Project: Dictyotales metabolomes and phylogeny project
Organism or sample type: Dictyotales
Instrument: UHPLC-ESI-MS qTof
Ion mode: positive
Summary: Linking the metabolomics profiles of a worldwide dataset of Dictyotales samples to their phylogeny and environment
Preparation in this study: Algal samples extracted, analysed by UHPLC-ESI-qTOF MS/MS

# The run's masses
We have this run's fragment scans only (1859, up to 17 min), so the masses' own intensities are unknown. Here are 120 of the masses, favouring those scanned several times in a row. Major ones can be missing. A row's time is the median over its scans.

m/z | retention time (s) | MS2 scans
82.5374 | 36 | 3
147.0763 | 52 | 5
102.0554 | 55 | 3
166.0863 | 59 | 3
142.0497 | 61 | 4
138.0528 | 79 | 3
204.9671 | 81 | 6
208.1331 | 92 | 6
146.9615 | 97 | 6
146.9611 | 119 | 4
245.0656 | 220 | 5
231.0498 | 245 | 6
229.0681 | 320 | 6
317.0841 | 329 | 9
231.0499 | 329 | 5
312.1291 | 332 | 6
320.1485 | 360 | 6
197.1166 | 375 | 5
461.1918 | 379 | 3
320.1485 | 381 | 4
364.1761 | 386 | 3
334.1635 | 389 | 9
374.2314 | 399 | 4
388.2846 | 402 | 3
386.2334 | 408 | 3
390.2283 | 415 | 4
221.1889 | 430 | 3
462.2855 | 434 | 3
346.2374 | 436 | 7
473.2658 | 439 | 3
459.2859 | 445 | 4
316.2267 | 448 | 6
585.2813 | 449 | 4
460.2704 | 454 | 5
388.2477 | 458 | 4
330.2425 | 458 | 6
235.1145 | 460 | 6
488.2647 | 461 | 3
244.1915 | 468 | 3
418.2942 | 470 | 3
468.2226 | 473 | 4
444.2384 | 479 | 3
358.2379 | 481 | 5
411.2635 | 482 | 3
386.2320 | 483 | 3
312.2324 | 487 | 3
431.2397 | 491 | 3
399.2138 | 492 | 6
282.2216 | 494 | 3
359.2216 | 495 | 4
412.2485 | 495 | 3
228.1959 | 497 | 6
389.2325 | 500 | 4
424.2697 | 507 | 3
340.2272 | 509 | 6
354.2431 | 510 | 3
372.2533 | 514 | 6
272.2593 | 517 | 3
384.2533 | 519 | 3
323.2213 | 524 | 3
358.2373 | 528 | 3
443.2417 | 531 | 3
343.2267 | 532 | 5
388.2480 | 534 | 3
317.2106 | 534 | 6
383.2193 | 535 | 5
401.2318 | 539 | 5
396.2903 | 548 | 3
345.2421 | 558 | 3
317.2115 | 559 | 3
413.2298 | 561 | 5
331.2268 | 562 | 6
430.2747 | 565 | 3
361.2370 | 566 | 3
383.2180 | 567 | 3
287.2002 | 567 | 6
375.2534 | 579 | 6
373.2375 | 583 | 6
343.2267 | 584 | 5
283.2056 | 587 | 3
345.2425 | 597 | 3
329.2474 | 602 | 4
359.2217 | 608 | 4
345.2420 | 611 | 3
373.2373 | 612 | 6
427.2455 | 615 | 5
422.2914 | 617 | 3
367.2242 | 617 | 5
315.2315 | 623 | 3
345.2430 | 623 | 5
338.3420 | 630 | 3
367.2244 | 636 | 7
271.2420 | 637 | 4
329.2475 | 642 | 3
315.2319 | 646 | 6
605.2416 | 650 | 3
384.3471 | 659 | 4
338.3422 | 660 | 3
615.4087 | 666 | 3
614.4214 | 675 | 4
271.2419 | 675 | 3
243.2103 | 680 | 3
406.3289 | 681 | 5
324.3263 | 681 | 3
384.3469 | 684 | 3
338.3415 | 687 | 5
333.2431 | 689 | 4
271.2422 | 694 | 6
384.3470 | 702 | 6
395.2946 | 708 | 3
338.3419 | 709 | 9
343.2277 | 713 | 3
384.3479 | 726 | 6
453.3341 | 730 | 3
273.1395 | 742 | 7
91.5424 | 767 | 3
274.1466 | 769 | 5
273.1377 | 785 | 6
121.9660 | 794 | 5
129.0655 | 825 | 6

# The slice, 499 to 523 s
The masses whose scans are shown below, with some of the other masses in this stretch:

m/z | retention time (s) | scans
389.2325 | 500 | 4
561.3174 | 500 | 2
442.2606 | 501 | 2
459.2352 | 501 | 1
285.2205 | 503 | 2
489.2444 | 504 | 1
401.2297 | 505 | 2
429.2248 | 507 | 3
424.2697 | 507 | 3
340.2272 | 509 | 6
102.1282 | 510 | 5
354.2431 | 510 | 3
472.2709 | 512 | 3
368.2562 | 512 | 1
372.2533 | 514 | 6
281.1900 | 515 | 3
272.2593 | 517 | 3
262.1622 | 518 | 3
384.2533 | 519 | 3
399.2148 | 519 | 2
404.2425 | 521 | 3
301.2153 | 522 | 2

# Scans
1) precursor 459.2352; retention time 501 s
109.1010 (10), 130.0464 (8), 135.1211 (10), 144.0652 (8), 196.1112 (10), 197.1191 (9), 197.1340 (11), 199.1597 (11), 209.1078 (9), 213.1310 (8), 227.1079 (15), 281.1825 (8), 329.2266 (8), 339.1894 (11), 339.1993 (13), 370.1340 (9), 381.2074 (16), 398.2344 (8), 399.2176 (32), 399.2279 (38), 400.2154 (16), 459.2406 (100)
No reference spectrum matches. Formula: undetermined. Small ions: 144.0652 C6H10NO3+, 109.1010 C8H13+.

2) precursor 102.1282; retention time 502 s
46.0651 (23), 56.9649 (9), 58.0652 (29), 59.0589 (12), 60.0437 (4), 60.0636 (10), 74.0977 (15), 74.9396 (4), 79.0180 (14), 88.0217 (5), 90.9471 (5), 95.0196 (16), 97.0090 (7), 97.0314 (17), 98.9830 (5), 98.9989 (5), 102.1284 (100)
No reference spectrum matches. Formula: undetermined. Precursor loses C2H4 to 74.0977, C4H8 to 46.0651. Small ions: 58.0652 C3H8N+, 46.0651 C2H8N+.

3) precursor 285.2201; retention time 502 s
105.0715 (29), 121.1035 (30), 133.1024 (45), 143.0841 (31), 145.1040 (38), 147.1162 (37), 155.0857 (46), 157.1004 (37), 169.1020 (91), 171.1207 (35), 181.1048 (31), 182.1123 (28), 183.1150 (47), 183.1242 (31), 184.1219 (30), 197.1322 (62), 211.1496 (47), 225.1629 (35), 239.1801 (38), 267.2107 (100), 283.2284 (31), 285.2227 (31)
Assigned ions: 267.2107 C20H27+, 239.1801 C18H23+, 197.1322 C15H17+, 169.1020 C13H13+, 155.0857 C12H11+, 147.1162 C11H15+. The ion is C20H29O+.

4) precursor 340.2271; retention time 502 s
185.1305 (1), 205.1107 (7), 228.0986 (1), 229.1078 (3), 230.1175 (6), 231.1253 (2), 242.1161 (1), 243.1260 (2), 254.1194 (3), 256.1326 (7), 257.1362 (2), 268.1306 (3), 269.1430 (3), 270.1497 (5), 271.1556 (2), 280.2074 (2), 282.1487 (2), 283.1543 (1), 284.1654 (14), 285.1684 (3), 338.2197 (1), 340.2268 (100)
Assigned product ions: 284.1654 C18H22NO2+, 256.1326 C16H18NO2+, 230.1175 C14H16NO2+. Best ion formula, uncertain: C22H30NO2+. (p = 0.63)

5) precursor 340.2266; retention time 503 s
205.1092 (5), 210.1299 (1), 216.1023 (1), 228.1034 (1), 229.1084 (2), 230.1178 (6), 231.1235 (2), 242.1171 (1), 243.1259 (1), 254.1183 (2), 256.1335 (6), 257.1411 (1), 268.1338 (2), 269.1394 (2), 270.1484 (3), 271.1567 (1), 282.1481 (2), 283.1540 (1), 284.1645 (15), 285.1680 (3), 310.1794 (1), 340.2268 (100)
Best ion formula, uncertain: C22H30NO2+. (p = 0.63)

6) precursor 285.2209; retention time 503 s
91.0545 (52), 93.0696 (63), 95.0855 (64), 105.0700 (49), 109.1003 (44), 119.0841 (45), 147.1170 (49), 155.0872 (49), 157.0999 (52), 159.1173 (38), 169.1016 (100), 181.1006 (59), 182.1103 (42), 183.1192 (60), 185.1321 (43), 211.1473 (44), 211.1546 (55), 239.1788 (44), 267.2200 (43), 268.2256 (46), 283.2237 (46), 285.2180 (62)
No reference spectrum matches. Formula candidates: C20H29O+ 0.51. Assuming C20H29O+: assigned product ions: 169.1016 C13H13+, 147.1170 C11H15+, 105.0700 C8H9+, 95.0855 C7H11+, 93.0696 C7H9+, 91.0545 C7H7+. Precursor loses C2H6O to 239.1788.

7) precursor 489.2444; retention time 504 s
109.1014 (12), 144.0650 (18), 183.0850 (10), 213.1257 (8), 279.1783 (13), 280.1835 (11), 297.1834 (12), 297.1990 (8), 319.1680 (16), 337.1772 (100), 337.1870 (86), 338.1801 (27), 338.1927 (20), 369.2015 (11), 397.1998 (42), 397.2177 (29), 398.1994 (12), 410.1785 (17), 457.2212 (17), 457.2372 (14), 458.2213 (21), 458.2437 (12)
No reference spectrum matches. Formula: undetermined. Small ions: 144.0650 C6H10NO3+, 109.1014 C8H13+.

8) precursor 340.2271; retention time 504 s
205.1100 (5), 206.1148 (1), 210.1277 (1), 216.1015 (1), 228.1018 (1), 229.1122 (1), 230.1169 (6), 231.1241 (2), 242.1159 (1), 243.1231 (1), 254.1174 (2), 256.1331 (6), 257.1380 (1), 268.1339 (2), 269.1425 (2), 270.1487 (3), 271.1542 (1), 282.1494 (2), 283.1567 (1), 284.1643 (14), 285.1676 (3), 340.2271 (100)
Peaks explained: 284.1643 C18H22NO2+, 270.1487 C17H20NO2+, 256.1331 C16H18NO2+, 230.1169 C14H16NO2+. Best ion formula, uncertain: C22H30NO2+. (p = 0.63)

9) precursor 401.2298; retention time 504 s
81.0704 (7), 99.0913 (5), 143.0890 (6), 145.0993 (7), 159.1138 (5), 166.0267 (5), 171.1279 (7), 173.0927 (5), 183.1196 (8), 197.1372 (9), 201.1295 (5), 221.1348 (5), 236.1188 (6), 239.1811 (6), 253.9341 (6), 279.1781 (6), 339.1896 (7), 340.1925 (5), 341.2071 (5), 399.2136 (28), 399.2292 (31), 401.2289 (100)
Best ion formula, uncertain: C22H34NaO5+. A better scan would help confirm this.

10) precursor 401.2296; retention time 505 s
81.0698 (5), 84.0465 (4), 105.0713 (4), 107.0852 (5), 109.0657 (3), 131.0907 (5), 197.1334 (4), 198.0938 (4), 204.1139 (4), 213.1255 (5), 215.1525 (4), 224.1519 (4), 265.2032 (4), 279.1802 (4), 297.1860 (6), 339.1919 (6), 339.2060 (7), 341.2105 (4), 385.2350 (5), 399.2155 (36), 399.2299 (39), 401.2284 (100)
Assigned product ions: 339.1919 C20H28NaO3+, 297.1860 C20H25O2+, 213.1255 C13H18NaO+, 197.1334 C15H17+, 107.0852 C8H11+, 81.0698 C6H9+. Best ion formula, uncertain: C22H34NaO5+.

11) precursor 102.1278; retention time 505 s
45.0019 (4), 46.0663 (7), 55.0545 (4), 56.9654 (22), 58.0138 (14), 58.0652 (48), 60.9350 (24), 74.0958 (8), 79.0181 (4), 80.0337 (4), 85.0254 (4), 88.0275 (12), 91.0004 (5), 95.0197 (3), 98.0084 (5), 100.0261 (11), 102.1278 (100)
Fragment formulas: 74.0958 C4H12N+, 58.0652 C3H8N+. Tentatively Triethylamine, CCN(CC)CC (C6H15N, [M+H]+).

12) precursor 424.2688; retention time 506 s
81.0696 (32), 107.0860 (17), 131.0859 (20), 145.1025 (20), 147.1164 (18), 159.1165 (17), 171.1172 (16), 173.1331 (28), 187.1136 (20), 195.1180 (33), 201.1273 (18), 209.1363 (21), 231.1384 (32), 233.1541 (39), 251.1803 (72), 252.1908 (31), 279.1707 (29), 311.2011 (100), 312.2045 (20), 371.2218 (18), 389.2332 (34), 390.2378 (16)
Assigned ions: 389.2332 C23H33O5+, 311.2011 C21H27O2+, 233.1541 C15H21O2+, 231.1384 C15H19O2+. C23H38NO6+; most likely C23H34O6 as [M+NH4]+. No structure assigned. (p = 0.94)

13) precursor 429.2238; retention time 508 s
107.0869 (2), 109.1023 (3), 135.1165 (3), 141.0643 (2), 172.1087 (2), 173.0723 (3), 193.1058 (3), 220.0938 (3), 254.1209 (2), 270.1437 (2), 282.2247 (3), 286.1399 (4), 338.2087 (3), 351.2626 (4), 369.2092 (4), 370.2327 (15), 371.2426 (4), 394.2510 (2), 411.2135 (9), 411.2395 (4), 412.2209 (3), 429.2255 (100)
Elutes with scan 12, and the two masses fit one molecule, C23H34O6, as [M+NH4]+ there and [M+Na]+ here. The ion is then C23H34NaO6+.

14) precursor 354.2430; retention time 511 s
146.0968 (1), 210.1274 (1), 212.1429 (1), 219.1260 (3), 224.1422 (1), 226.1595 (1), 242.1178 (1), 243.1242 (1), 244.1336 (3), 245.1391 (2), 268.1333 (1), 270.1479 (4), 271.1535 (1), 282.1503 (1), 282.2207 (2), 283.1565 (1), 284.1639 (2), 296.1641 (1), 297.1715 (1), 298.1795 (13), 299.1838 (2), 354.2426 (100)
Assigned product ions: 298.1795 C19H24NO2+, 270.1479 C17H20NO2+. Best ion formula, uncertain: C23H32NO2+. (p = 0.84)

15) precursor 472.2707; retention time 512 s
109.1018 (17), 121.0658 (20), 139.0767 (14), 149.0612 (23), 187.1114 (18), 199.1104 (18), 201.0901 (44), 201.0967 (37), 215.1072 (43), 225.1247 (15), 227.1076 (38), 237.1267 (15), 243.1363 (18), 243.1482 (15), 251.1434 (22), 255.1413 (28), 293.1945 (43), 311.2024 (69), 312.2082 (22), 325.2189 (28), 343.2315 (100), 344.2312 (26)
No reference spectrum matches. Formula: undetermined. Small ions: 109.1018 C8H13+.

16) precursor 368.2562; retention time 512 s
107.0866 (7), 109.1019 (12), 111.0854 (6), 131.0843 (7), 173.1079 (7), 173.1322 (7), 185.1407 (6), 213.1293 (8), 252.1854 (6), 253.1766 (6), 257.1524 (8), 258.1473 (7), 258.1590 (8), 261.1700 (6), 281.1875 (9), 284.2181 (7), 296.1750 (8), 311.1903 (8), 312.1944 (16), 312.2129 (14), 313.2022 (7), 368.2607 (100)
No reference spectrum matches. Formula: undetermined. Precursor loses C4H8 to 312.1944. Small ions: 173.1322 C13H17+, 109.1019 C8H13+.

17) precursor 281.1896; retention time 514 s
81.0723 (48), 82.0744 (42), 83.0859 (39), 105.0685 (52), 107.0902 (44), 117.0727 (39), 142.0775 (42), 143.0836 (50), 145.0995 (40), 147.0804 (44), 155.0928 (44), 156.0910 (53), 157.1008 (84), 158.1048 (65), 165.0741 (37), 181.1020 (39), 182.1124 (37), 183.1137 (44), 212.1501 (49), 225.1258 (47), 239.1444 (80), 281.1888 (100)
Assigned ions: 157.1008 C12H13+, 147.0804 C10H11O+. Best ion formula, uncertain: C20H25O+. Much of the strong signal is not assigned to this ion.

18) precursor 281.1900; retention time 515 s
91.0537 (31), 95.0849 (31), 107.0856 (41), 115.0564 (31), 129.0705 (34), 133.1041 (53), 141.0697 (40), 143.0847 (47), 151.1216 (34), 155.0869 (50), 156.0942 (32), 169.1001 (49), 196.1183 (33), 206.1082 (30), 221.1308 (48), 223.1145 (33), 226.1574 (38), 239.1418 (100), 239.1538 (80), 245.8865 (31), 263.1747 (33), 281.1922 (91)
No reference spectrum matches. Formula: undetermined. Small ions: 143.0847 C11H11+, 141.0697 C11H9+, 129.0705 C10H9+, 107.0856 C8H11+, 91.0537 C7H7+.

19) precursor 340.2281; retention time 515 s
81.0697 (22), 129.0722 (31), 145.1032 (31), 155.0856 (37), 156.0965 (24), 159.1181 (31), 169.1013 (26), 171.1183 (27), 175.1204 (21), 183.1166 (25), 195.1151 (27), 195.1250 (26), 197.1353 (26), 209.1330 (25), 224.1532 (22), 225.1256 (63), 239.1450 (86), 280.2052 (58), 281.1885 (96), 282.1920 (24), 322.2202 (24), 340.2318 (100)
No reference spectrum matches. Formula: undetermined. Small ions: 169.1013 C13H13+, 155.0856 C12H11+, 81.0697 C6H9+.

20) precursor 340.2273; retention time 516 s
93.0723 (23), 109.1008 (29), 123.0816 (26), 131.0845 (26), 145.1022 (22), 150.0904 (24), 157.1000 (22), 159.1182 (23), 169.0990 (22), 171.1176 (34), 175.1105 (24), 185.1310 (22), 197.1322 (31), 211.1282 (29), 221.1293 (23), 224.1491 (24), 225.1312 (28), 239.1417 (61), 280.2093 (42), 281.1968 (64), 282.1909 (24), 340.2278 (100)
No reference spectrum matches. Formula: undetermined. Small ions: 171.1176 C13H15+, 109.1008 C8H13+.

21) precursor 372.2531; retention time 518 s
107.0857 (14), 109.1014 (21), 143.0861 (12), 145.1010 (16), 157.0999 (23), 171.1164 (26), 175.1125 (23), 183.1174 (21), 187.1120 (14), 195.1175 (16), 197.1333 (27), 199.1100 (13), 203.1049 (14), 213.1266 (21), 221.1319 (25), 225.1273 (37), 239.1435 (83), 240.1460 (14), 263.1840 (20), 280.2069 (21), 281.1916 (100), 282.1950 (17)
Peaks explained: 239.1435 C17H19O+, 225.1273 C16H17O+, 197.1333 C15H17+, 171.1164 C13H15+. Best ion formula, uncertain: C23H34NO3+. (p = 0.82)

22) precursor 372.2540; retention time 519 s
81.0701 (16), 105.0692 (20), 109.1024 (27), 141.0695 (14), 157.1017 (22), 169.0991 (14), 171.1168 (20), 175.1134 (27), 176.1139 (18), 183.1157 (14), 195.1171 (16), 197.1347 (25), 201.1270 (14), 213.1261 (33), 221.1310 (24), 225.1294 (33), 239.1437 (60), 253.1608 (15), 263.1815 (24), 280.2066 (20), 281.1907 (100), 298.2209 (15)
Peaks explained: 281.1907 C20H25O+, 239.1437 C17H19O+, 213.1261 C15H17O+. Best ion formula, uncertain: C23H34NO3+. (p = 0.82)

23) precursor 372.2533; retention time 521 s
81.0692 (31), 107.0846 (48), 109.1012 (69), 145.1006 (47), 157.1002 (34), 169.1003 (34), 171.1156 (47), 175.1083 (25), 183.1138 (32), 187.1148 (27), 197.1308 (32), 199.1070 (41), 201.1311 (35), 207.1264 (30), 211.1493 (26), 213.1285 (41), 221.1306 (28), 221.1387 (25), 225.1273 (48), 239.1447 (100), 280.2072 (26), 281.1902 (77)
Fragment formulas: 281.1902 C20H25O+, 109.1012 C8H13+. Best ion formula, uncertain: C23H34NO3+.

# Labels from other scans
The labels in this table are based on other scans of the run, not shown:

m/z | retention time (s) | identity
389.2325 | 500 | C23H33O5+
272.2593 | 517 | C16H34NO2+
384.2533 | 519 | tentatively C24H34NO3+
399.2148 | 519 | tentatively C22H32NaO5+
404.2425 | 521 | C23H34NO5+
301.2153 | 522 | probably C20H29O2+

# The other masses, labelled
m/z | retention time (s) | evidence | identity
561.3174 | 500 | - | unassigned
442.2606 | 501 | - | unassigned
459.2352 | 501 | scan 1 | unassigned
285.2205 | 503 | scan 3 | probably C20H29O+
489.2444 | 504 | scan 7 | unassigned
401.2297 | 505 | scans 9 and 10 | tentatively C22H34NaO5+
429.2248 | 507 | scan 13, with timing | probably [M+Na]+ of the molecule that gives 424.2697 (C23H34O6)
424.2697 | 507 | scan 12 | probably C23H34O6 [M+NH4]+
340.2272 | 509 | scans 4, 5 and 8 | tentatively C22H30NO2+
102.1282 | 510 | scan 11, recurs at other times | tentatively Triethylamine, C6H15N [M+H]+, usually a lab contaminant (perhaps background, or a peak's tail)
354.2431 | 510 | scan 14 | tentatively C23H32NO2+
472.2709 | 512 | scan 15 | unassigned
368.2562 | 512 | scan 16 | unassigned
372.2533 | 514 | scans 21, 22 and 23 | tentatively C23H34NO3+
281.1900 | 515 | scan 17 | tentatively C20H25O+ (the spectrum may be mixed)
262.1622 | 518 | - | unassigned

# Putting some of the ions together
- At 507 s, 2 masses probably come from one molecule, C23H34O6: 424.2697 [M+NH4]+ and 429.2248 [M+Na]+.